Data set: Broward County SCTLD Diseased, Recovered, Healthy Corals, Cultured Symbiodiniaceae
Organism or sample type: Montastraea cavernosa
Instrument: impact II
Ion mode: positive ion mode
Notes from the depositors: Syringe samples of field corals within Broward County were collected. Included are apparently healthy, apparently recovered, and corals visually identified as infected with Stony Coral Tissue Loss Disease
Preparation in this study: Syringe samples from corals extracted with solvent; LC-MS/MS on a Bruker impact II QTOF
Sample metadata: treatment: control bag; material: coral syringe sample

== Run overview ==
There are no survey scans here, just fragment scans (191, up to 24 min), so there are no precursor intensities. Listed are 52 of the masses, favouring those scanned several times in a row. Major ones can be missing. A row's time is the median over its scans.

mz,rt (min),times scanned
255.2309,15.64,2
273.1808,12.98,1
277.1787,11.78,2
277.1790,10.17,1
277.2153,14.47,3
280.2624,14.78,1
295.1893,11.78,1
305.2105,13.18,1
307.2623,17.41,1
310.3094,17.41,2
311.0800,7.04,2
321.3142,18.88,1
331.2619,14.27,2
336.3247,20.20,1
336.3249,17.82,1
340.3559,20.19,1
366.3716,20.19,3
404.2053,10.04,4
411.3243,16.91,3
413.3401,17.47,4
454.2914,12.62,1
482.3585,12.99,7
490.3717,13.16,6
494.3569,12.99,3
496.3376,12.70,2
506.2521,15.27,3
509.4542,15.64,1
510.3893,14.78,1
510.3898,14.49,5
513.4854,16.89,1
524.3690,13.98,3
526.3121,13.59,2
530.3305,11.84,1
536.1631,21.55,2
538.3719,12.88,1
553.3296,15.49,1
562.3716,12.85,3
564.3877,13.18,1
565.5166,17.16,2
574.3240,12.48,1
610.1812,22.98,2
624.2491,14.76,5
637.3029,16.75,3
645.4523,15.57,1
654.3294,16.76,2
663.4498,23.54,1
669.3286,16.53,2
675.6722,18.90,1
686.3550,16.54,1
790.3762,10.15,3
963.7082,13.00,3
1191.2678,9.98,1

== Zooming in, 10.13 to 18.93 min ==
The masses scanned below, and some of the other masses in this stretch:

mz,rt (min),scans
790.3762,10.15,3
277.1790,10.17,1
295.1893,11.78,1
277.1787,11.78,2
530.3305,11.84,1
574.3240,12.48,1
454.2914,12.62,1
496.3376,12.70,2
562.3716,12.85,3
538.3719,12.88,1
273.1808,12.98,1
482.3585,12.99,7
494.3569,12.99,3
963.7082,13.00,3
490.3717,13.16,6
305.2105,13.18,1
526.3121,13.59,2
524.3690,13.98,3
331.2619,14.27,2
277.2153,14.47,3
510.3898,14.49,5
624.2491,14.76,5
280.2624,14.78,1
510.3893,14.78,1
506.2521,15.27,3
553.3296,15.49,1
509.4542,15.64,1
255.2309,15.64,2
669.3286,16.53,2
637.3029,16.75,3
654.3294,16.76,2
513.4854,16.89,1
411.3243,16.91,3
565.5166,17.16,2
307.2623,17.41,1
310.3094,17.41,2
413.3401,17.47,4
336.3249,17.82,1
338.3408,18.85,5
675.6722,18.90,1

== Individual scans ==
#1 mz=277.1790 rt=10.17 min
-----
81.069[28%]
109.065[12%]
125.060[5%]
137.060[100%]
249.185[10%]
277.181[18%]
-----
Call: Ion formula C17H25O3+; adduct and structure open.
Annotated peaks:
277.181 precursor
249.185 C16H25O2+ (loss of CO)
137.060 C8H9O2+
125.060 C7H9O2+
109.065 C7H9O+
81.069 C6H9+

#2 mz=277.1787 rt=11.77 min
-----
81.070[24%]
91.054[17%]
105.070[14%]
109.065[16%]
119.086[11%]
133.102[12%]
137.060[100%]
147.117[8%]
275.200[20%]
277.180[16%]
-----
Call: Ion formula C17H25O3+; adduct and structure open.
Annotated peaks:
277.180 precursor
147.117 C11H15+
137.060 C8H9O2+
133.102 C10H13+
119.086 C9H11+
109.065 C7H9O+
105.070 C8H9+
91.054 C7H7+
81.070 C6H9+

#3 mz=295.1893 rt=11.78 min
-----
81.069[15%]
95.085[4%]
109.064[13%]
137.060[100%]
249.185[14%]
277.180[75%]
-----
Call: Likely formula C17H26O4 ([M+H]+, ion C17H27O4+).
Annotated peaks:
277.180 C17H25O3+ (loss of H2O)
249.185 C16H25O2+ (loss of CH2O2)
137.060 C8H9O2+
109.064 C7H9O+
95.085 C7H11+
81.069 C6H9+

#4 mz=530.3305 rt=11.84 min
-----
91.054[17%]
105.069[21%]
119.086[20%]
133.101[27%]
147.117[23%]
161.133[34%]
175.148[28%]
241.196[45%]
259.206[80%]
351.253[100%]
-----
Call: Likely formula C27H44O9 ([M+NH4]+, ion C27H48NO9+).
Annotated peaks:
351.253 C21H35O4+
259.206 C18H27O+
241.196 C18H25+
175.148 C13H19+
161.133 C12H17+
147.117 C11H15+
133.101 C10H13+
119.086 C9H11+
105.069 C8H9+
91.054 C7H7+

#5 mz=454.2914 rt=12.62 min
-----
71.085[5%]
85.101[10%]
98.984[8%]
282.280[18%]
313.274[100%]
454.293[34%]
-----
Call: [M+H]+ of LPE 16:0, C21H44NO7P (rule-based lipid annotation).
Annotated peaks:
454.293 precursor
313.274 C19H37O3+
282.280 C18H36NO+
98.984 H4O4P+
85.101 C6H13+
71.085 C5H11+

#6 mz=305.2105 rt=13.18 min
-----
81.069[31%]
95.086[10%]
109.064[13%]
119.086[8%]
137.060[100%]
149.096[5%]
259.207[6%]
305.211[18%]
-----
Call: Ion formula C19H29O3+; adduct and structure open.
Annotated peaks:
305.211 precursor
259.207 C18H27O+ (loss of CH2O2)
149.096 C10H13O+
137.060 C8H9O2+
119.086 C9H11+
109.064 C7H9O+
95.086 C7H11+
81.069 C6H9+

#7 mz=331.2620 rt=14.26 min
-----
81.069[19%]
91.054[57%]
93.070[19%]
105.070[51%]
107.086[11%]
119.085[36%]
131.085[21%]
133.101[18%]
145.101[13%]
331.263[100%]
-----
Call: Ion formula C22H35O2+; adduct and structure open. Likely class: Fatty Acyls.
Annotated peaks:
331.263 precursor
145.101 C11H13+
133.101 C10H13+
131.085 C10H11+
119.085 C9H11+
107.086 C8H11+
105.070 C8H9+
93.070 C7H9+
91.054 C7H7+
81.069 C6H9+

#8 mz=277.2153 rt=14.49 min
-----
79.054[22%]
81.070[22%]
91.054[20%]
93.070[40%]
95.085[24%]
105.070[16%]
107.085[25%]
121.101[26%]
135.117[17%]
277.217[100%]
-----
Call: Ion formula C18H29O2+; adduct and structure open.
Annotated peaks:
277.217 precursor
135.117 C10H15+
121.101 C9H13+
107.085 C8H11+
105.070 C8H9+
95.085 C7H11+
93.070 C7H9+
91.054 C7H7+
81.070 C6H9+
79.054 C6H7+

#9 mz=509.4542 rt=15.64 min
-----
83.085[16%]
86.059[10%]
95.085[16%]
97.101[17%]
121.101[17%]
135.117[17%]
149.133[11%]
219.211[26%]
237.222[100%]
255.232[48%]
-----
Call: Ion formula C32H61O4+; adduct and structure open.
Annotated peaks:
255.232 C16H31O2+
237.222 C16H29O+
219.211 C16H27+
149.133 C11H17+
135.117 C10H15+
121.101 C9H13+
97.101 C7H13+
95.085 C7H11+
83.085 C6H11+

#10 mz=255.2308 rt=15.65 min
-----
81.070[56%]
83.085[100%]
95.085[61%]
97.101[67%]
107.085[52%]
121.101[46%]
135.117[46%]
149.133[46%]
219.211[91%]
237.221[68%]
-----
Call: Ion formula C16H31O2+; adduct and structure open.
Annotated peaks:
237.221 C16H29O+ (loss of H2O)
219.211 C16H27+ (loss of 2 H2O)
135.117 C10H15+
121.101 C9H13+
107.085 C8H11+
97.101 C7H13+
95.085 C7H11+
83.085 C6H11+
81.070 C6H9+

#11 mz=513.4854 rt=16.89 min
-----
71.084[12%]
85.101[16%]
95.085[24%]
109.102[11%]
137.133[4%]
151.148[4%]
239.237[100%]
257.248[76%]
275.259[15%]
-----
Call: Ion formula C32H65O4+; adduct and structure open. Likely class: Fatty Acyls.
Annotated peaks:
275.259 C16H35O3+
257.248 C16H33O2+
239.237 C16H31O+
137.133 C10H17+
109.102 C8H13+
95.085 C7H11+
85.101 C6H13+
71.084 C5H11+

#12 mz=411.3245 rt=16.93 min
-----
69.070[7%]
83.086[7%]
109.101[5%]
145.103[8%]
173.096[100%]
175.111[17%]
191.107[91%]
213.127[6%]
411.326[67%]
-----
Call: Ion formula C28H43O2+; adduct and structure open. Likely class: Steroids and steroid derivatives.
Annotated peaks:
411.326 precursor
213.127 C15H17O+
191.107 C12H15O2+
175.111 C12H15O+
173.096 C12H13O+
109.101 C8H13+
83.086 C6H11+
69.070 C5H9+

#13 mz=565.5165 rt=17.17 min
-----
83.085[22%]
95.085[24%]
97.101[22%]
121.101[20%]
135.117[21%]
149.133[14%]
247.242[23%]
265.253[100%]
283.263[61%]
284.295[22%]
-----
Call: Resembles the [M+H]+ spectrum of DG 36:2 (m/z 621.5453); the precursor differs by -C3H4O. Likely C36H68O4, observed as [M+H]+. The scaffold is a hypothesis.
Annotated peaks:
283.263 C18H35O2+
265.253 C18H33O+
247.242 C18H31+
149.133 C11H17+
135.117 C10H15+
121.101 C9H13+
97.101 C7H13+
95.085 C7H11+
83.085 C6H11+

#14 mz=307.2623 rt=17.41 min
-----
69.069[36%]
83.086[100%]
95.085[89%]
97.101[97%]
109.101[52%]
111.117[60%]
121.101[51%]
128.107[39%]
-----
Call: Ion formula C20H35O2+; adduct and structure open.
Annotated peaks:
121.101 C9H13+
111.117 C8H15+
109.101 C8H13+
97.101 C7H13+
95.085 C7H11+
83.086 C6H11+
69.069 C5H9+

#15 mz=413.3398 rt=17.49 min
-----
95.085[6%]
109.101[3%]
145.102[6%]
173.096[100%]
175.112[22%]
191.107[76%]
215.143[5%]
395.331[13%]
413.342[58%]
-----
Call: Likely formula C28H44O2 ([M+H]+, ion C28H45O2+).
Candidates for C28H44O2 [M+H]+, with the chance of each:
0.20 CC(C)C(C)CCC(C)C1CCC2C3=C(CCC21C)C1(C)CCC(O)CC1=CC3=O (in silico)
0.80 something else
Annotated peaks:
413.342 precursor
395.331 C28H43O+ (loss of H2O)
215.143 C15H19O+
191.107 C12H15O2+
175.112 C12H15O+
173.096 C12H13O+
145.102 C11H13+
95.085 C7H11+

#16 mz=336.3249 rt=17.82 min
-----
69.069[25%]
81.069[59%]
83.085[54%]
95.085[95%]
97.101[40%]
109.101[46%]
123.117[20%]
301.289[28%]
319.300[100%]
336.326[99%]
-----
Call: Ion formula C22H42NO+; adduct and structure open.
Annotated peaks:
336.326 precursor
319.300 C22H39O+ (loss of NH3)
301.289 C22H37+ (loss of H2O + NH3)
123.117 C9H15+
109.101 C8H13+
97.101 C7H13+
95.085 C7H11+
83.085 C6H11+
81.069 C6H9+
69.069 C5H9+

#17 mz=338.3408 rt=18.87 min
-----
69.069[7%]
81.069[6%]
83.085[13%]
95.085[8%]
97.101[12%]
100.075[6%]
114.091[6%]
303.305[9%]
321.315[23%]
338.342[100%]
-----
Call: Ion formula C22H44NO+; adduct and structure open.
Annotated peaks:
338.342 precursor
321.315 C22H41O+ (loss of NH3)
303.305 C22H39+ (loss of H2O + NH3)
114.091 C6H12NO+
100.075 C5H10NO+
97.101 C7H13+
95.085 C7H11+
83.085 C6H11+
81.069 C6H9+
69.069 C5H9+

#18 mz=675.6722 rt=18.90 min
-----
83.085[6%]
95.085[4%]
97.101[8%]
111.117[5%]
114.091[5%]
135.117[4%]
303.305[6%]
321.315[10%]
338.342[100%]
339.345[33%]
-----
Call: Ion formula C44H87N2O2+; adduct and structure open.
Annotated peaks:
338.342 C22H44NO+
321.315 C22H41O+
303.305 C22H39+
135.117 C10H15+
114.091 C6H12NO+
111.117 C8H15+
97.101 C7H13+
95.085 C7H11+
83.085 C6H11+

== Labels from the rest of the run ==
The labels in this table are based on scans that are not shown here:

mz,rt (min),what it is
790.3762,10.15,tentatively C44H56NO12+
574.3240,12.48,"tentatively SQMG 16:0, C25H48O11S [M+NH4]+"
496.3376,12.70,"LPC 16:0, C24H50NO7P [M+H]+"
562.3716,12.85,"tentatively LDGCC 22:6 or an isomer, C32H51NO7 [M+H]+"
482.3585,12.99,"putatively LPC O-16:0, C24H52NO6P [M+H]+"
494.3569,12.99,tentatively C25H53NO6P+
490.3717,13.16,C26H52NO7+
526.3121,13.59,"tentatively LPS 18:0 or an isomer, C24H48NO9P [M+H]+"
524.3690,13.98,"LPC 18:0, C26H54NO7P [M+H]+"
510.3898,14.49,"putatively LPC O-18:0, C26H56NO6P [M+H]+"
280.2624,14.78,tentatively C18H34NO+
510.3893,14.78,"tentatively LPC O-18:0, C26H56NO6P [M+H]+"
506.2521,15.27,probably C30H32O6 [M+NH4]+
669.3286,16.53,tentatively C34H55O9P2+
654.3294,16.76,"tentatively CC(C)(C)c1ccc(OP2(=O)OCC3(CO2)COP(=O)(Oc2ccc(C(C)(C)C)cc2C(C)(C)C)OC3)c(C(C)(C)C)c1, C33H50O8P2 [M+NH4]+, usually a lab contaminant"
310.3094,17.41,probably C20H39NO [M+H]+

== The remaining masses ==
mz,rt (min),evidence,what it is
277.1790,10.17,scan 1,C17H25O3+
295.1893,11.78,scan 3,probably C17H26O4 [M+H]+
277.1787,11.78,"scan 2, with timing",probably [M+H-H2O]+ of the molecule that gives 295.1893 (C17H26O4)
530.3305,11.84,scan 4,probably C27H44O9 [M+NH4]+
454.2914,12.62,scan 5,"LPE 16:0, C21H44NO7P [M+H]+"
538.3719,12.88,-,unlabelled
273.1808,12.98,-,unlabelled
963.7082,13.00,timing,probably [2M+H]+ of the molecule that gives 482.3585 (putatively LPC O-16:0)
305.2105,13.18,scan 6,C19H29O3+
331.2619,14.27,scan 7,C22H35O2+
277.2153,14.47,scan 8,C18H29O2+
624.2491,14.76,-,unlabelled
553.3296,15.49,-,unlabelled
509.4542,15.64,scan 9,C32H61O4+
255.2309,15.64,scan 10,C16H31O2+
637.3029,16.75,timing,"probably [M+H]+ of the molecule that gives 654.3294 (C33H50O8P2), usually a lab contaminant"
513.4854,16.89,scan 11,C32H65O4+
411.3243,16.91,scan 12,C28H43O2+
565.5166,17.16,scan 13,probably C36H68O4 [M+H]+
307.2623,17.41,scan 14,C20H35O2+
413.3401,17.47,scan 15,probably C28H44O2 [M+H]+
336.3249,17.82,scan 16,C22H42NO+
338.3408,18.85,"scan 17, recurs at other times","C22H44NO+ (perhaps background, or a peak's tail)"
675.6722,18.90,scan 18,C44H87N2O2+

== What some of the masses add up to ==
- At 11.78 min, 2 masses probably come from one molecule, C17H26O4: 295.1893 [M+H]+ and 277.1787 [M+H-H2O]+.
- At 12.99 min, 2 masses probably come from one molecule, putatively LPC O-16:0 (C24H52NO6P): 482.3585 [M+H]+ and 963.7082 [2M+H]+.
- At 16.76 min, 2 masses probably come from one molecule, tentatively CC(C)(C)c1ccc(OP2(=O)OCC3(CO2)COP(=O)(Oc2ccc(C(C)(C)C)cc2C(C)(C)C)OC3)c(C(C)(C)C)c1 (C33H50O8P2), usually a lab contaminant: 654.3294 [M+NH4]+ and 637.3029 [M+H]+.